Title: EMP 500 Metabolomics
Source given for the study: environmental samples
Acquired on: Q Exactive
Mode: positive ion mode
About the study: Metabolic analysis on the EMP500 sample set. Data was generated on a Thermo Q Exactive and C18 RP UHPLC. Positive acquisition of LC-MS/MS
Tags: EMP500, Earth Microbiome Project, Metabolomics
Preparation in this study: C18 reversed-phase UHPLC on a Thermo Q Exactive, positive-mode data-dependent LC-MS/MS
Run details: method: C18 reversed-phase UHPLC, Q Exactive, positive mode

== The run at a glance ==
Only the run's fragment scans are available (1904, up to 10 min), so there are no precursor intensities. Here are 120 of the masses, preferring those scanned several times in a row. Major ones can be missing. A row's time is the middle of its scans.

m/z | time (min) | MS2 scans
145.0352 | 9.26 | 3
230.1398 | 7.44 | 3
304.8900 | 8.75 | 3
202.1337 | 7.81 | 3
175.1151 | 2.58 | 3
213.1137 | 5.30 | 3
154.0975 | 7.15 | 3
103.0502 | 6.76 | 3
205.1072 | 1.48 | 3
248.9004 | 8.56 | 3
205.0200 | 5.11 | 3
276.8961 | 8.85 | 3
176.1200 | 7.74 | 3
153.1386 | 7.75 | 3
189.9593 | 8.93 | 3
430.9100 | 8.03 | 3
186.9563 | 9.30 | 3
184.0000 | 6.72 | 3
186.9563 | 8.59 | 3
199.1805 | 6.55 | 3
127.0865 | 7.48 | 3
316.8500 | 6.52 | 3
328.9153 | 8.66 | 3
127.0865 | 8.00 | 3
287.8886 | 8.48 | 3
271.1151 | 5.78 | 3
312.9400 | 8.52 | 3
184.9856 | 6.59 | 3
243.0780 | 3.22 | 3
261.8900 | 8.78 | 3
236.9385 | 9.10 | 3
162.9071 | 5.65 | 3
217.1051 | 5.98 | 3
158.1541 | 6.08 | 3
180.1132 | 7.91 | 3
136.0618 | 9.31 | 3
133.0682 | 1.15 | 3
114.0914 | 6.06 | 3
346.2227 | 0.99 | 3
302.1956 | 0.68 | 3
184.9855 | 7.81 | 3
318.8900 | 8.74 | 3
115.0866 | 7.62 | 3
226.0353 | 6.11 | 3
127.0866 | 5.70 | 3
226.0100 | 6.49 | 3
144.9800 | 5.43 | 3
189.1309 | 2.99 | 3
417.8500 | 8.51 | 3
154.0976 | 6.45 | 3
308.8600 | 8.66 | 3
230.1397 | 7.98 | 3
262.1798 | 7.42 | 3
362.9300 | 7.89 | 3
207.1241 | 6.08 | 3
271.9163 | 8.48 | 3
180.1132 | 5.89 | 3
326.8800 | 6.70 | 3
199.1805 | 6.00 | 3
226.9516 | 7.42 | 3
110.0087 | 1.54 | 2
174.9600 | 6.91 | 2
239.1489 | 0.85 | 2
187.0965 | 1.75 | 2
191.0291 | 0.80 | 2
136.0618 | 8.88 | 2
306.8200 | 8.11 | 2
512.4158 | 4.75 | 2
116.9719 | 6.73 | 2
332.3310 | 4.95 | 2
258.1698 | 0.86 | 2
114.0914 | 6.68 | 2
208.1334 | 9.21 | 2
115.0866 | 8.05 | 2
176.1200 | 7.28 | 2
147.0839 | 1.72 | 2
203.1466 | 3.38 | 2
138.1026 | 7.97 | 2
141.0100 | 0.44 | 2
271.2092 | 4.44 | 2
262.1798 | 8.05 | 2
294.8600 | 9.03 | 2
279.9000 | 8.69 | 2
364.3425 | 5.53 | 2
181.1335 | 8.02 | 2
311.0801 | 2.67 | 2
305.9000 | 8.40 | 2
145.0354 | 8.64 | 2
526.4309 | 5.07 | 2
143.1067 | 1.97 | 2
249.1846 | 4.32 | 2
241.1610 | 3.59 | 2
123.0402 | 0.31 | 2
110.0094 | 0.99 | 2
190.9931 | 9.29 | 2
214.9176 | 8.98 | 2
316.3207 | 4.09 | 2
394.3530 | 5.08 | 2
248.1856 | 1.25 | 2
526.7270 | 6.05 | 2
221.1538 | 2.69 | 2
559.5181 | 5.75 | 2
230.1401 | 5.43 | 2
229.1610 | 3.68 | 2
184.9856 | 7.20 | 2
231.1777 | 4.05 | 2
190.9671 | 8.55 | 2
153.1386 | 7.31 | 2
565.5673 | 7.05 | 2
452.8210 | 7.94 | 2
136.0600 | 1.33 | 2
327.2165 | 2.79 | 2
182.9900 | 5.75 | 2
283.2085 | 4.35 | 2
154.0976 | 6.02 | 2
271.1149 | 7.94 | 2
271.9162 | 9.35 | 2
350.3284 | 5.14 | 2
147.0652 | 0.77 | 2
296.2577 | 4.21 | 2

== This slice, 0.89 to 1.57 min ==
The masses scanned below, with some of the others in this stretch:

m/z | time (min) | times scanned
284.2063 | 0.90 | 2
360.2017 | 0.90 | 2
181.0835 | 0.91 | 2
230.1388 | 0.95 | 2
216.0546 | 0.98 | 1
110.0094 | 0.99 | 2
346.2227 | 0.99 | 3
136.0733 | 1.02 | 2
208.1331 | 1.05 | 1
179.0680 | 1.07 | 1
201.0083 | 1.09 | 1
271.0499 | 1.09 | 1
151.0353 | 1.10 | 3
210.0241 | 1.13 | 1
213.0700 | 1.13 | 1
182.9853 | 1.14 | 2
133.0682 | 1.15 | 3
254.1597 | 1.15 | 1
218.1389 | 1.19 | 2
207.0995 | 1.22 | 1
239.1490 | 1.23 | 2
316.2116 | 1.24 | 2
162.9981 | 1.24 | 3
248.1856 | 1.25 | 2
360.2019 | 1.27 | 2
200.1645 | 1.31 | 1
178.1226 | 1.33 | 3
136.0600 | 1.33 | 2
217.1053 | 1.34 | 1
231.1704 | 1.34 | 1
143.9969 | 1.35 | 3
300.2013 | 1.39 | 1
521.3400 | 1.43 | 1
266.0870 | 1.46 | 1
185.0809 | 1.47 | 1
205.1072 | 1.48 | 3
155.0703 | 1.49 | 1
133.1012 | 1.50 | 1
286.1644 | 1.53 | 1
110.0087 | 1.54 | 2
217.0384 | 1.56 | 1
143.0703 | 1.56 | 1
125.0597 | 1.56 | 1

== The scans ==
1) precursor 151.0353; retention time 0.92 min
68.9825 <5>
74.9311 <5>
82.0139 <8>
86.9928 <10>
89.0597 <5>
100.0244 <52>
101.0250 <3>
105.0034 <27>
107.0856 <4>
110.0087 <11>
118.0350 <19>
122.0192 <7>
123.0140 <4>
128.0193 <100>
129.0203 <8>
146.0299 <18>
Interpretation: Probably not a sample metabolite as such: magnesium adduct ion, MgC5H7N2O2+.

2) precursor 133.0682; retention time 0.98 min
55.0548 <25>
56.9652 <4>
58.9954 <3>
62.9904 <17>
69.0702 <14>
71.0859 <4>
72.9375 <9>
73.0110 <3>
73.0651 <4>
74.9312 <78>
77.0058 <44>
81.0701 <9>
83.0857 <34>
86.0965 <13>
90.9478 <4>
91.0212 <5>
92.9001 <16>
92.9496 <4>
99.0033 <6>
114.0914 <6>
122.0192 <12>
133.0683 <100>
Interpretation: Mass differences fit C4H8 to 77.0058. Small ions: 83.0857 C6H11+, 73.0651 C4H9O+, 71.0859 C5H11+, 69.0702 C5H9+, 55.0548 C4H7+. No confident formula. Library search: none.

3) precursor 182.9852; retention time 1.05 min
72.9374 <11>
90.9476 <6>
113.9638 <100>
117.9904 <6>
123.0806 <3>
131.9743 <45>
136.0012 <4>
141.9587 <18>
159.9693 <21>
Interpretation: Likely inorganic or metal-containing ion.

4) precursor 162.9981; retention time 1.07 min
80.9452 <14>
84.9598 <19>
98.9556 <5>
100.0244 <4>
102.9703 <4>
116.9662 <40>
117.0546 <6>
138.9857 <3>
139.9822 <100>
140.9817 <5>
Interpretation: Likely inorganic or metal-containing ion. A better scan would help confirm this.

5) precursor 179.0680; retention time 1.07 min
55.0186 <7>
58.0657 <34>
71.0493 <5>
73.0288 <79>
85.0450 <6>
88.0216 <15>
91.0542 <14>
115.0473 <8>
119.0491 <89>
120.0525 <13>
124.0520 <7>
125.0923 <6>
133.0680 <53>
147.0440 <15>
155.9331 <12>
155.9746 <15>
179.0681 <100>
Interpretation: Best ion formula, uncertain: C8H12NaO3+. This ion alone may not settle the call.
Fragment ions: 55.0186 C3H3O+ (loss of C5H9NaO2); 71.0493 C4H7O+ (loss of C4H5NaO2); 73.0288 C3H5O2+ (loss of C5H7NaO); 91.0542 C7H7+; 119.0491 C8H7O+; 179.0681 C8H12NaO3+ (precursor)

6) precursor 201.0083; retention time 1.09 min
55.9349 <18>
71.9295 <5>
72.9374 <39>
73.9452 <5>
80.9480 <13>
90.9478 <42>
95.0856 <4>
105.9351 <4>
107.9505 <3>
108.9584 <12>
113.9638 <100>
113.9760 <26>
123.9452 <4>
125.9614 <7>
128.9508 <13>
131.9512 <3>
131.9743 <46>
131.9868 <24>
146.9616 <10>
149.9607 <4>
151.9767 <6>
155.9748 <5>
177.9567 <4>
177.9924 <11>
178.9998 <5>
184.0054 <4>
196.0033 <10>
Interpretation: Likely inorganic or metal-containing ion.

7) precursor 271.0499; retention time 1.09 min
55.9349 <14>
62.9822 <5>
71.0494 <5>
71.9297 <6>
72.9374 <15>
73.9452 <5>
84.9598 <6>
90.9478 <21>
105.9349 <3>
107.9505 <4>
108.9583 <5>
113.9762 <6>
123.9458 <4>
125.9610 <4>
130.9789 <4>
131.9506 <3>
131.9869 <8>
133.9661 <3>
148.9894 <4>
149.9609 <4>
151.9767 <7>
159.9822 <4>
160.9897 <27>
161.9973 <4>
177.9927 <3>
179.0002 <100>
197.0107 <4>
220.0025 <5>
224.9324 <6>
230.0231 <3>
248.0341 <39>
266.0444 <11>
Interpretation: Probably not a sample metabolite as such: iron adduct ion, FeC10H17NO4+.

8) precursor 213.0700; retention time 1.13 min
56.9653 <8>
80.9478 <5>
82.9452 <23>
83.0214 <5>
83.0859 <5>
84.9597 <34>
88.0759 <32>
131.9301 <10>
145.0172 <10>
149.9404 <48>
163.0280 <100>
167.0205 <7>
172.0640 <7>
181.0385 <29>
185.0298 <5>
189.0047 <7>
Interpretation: Small ions: 88.0759 C4H10NO+, 83.0859 C6H11+. No confident formula. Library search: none.

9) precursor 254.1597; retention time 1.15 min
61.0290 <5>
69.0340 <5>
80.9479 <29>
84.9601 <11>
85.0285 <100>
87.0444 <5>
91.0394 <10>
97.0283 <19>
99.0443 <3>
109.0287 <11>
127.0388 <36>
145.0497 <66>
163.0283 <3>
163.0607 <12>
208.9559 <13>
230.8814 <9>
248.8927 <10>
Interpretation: Likely formula C10H20O6 ([M+NH4]+, ion C10H24NO6+).
Possible structures for C10H20O6 [M+NH4]+ (probability): Butyl-a-glucopyranoside, CCCCOC1OC(CO)C(O)C(O)C1O, p=29%; 2-butan-2-yloxy-6-(hydroxymethyl)oxane-3,4,5-triol, CCC(C)OC1OC(CO)C(O)C(O)C1O, p=9%; 2-(hydroxymethyl)-6-(2-methylpropoxy)oxane-3,4,5-triol, CC(C)COC1OC(CO)C(O)C(O)C1O, p=7%; n-butyl-beta-d-fructopyranoside, CCCCOC1(CO)OCC(O)C(O)C1O, p=3%; other, p=52%
Fragment ions: 61.0290 C2H5O2+ (loss of C8H19NO4); 69.0340 C4H5O+; 85.0285 C4H5O2+; 87.0444 C4H7O2+; 91.0394 C3H7O3+ (loss of C7H17NO3); 97.0283 C5H5O2+; 109.0287 C6H5O2+; 127.0388 C6H7O3+

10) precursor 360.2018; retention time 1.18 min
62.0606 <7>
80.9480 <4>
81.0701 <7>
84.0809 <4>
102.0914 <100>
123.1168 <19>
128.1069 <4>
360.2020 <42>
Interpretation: Likely formula C17H29NO7 ([M+H]+, ion C17H30NO7+).
Possible structures for C17H29NO7 [M+H]+ (probability): CC1(C)CC(OC(=O)CC(CC(=O)O)C(=O)O)CC(C)(C)N1CCO (in silico), p=13%; other, p=87%
Fragment ions: 62.0606 C2H8NO+; 81.0701 C6H9+; 102.0914 C5H12NO+; 123.1168 C9H15+; 360.2020 C17H30NO7+ (precursor)

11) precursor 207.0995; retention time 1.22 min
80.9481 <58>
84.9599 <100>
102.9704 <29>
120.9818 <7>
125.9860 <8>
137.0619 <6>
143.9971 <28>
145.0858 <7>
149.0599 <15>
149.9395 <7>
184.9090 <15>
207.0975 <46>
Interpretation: The ion is C10H16NaO3+. This ion alone may not settle the call. Some main peaks are unassigned, so the spectrum may be mixed.

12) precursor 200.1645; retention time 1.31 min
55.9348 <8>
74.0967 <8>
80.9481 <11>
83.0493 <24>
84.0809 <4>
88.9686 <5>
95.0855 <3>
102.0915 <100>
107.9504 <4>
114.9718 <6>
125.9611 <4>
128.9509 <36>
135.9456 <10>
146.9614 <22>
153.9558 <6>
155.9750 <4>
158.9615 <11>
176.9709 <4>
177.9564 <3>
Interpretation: The ion is C11H22NO2+.
Fragment ions: 83.0493 C5H7O+ (loss of C6H15NO)

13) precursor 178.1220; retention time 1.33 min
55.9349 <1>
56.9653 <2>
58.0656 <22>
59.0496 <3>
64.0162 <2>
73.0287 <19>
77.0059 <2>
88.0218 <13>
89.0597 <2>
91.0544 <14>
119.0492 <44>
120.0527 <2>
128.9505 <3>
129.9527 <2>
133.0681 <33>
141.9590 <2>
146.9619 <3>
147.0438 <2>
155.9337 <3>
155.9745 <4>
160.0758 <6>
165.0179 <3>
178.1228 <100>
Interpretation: The ion is C11H16NO+.
Possible structures for C11H16NO [M]+ (probability): trimethyl(phenacyl)azanium, C[N+](C)(C)CC(=O)c1ccccc1, p=40%; (2-formylphenyl)methyl-trimethylazanium, C[N+](C)(C)Cc1ccccc1C=O, p=14%; (3-formylphenyl)methyl-trimethylazanium, C[N+](C)(C)Cc1cccc(C=O)c1, p=10%; (4-formylphenyl)methyl-trimethylazanium, C[N+](C)(C)Cc1ccc(C=O)cc1, p=3%; other, p=33%
Fragment ions: 58.0656 C3H8N+ (loss of C8H8O); 59.0496 C3H7O+ (loss of C8H9N); 91.0544 C7H7+ (loss of C4H9NO); 119.0492 C8H7O+ (loss of C3H9N); 178.1228 C11H16NO+ (precursor)

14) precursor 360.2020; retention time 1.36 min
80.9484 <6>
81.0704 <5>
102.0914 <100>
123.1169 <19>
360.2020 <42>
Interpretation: Likely formula C17H29NO7 ([M+H]+, ion C17H30NO7+).
Possible structures for C17H29NO7 [M+H]+ (probability): CC1(C)CC(OC(=O)CC(CC(=O)O)C(=O)O)CC(C)(C)N1CCO (in silico), p=13%; other, p=87%
Fragment ions: 81.0704 C6H9+; 102.0914 C5H12NO+; 123.1169 C9H15+; 360.2020 C17H30NO7+ (precursor)

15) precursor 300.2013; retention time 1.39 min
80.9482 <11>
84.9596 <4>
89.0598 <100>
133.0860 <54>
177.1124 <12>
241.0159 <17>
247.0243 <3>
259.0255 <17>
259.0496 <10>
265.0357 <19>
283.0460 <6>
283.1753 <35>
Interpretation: The ion is C12H30NO7+. This ion alone may not settle the call.
Fragment ions: 89.0598 C4H9O2+; 133.0860 C6H13O3+; 283.1753 C12H27O7+ (loss of NH3)

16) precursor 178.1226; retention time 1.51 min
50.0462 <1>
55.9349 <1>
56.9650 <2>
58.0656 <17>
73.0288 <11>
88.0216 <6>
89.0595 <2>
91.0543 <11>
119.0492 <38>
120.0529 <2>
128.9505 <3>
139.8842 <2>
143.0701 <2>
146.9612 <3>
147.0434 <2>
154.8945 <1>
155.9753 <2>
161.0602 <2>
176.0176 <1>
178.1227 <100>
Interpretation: The ion is C11H16NO+.
Possible structures for C11H16NO [M]+ (probability): trimethyl(phenacyl)azanium, C[N+](C)(C)CC(=O)c1ccccc1, p=40%; (2-formylphenyl)methyl-trimethylazanium, C[N+](C)(C)Cc1ccccc1C=O, p=14%; (3-formylphenyl)methyl-trimethylazanium, C[N+](C)(C)Cc1cccc(C=O)c1, p=10%; (4-formylphenyl)methyl-trimethylazanium, C[N+](C)(C)Cc1ccc(C=O)cc1, p=3%; other, p=33%
Fragment ions: 58.0656 C3H8N+ (loss of C8H8O); 91.0543 C7H7+ (loss of C4H9NO); 119.0492 C8H7O+ (loss of C3H9N); 178.1227 C11H16NO+ (precursor)

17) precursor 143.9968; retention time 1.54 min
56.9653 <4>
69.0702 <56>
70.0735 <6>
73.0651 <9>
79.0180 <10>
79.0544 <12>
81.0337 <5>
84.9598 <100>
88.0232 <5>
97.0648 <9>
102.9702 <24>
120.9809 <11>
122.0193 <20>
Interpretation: Likely inorganic or metal-containing ion.

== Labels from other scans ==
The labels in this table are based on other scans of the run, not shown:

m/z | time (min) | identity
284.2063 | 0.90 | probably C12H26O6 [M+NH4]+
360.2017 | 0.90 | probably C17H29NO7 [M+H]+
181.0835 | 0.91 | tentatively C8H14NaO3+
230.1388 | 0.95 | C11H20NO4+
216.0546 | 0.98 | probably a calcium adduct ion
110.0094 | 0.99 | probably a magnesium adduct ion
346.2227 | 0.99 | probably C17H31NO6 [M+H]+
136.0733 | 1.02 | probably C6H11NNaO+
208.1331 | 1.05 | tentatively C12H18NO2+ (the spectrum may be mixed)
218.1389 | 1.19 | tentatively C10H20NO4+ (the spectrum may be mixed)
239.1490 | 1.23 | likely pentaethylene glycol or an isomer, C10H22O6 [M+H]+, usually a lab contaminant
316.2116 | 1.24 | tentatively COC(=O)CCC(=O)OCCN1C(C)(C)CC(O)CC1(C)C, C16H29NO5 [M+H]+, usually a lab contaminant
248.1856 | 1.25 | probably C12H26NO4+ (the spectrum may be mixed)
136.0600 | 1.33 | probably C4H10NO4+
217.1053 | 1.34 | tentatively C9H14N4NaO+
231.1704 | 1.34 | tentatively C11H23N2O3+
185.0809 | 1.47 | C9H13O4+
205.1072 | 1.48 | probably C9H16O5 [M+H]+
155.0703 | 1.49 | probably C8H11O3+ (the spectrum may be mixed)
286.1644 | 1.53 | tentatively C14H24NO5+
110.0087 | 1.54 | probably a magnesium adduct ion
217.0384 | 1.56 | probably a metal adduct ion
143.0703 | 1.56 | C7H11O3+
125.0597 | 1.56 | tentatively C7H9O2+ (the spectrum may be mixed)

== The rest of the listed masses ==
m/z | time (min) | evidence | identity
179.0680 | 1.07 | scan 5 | tentatively C8H12NaO3+
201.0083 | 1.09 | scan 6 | probably an inorganic or metal-containing ion
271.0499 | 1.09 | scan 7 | probably an iron adduct ion
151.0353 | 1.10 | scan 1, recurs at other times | probably a magnesium adduct ion (perhaps background, or a peak's tail)
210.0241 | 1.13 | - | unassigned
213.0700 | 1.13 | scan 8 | unassigned
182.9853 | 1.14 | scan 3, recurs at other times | probably an inorganic or metal-containing ion (perhaps background, or a peak's tail)
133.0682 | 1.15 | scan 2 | unassigned
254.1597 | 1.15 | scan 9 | probably C10H20O6 [M+NH4]+
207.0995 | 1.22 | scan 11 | probably C10H16NaO3+ (the spectrum may be mixed)
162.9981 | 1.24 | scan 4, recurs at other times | probably an inorganic or metal-containing ion (perhaps background, or a peak's tail)
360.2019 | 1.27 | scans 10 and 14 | probably C17H29NO7 [M+H]+
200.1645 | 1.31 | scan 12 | C11H22NO2+
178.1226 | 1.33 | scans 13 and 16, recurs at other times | C11H16NO+ (perhaps background, or a peak's tail)
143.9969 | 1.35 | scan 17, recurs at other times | probably an inorganic or metal-containing ion (perhaps background, or a peak's tail)
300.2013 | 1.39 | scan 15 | probably C12H30NO7+
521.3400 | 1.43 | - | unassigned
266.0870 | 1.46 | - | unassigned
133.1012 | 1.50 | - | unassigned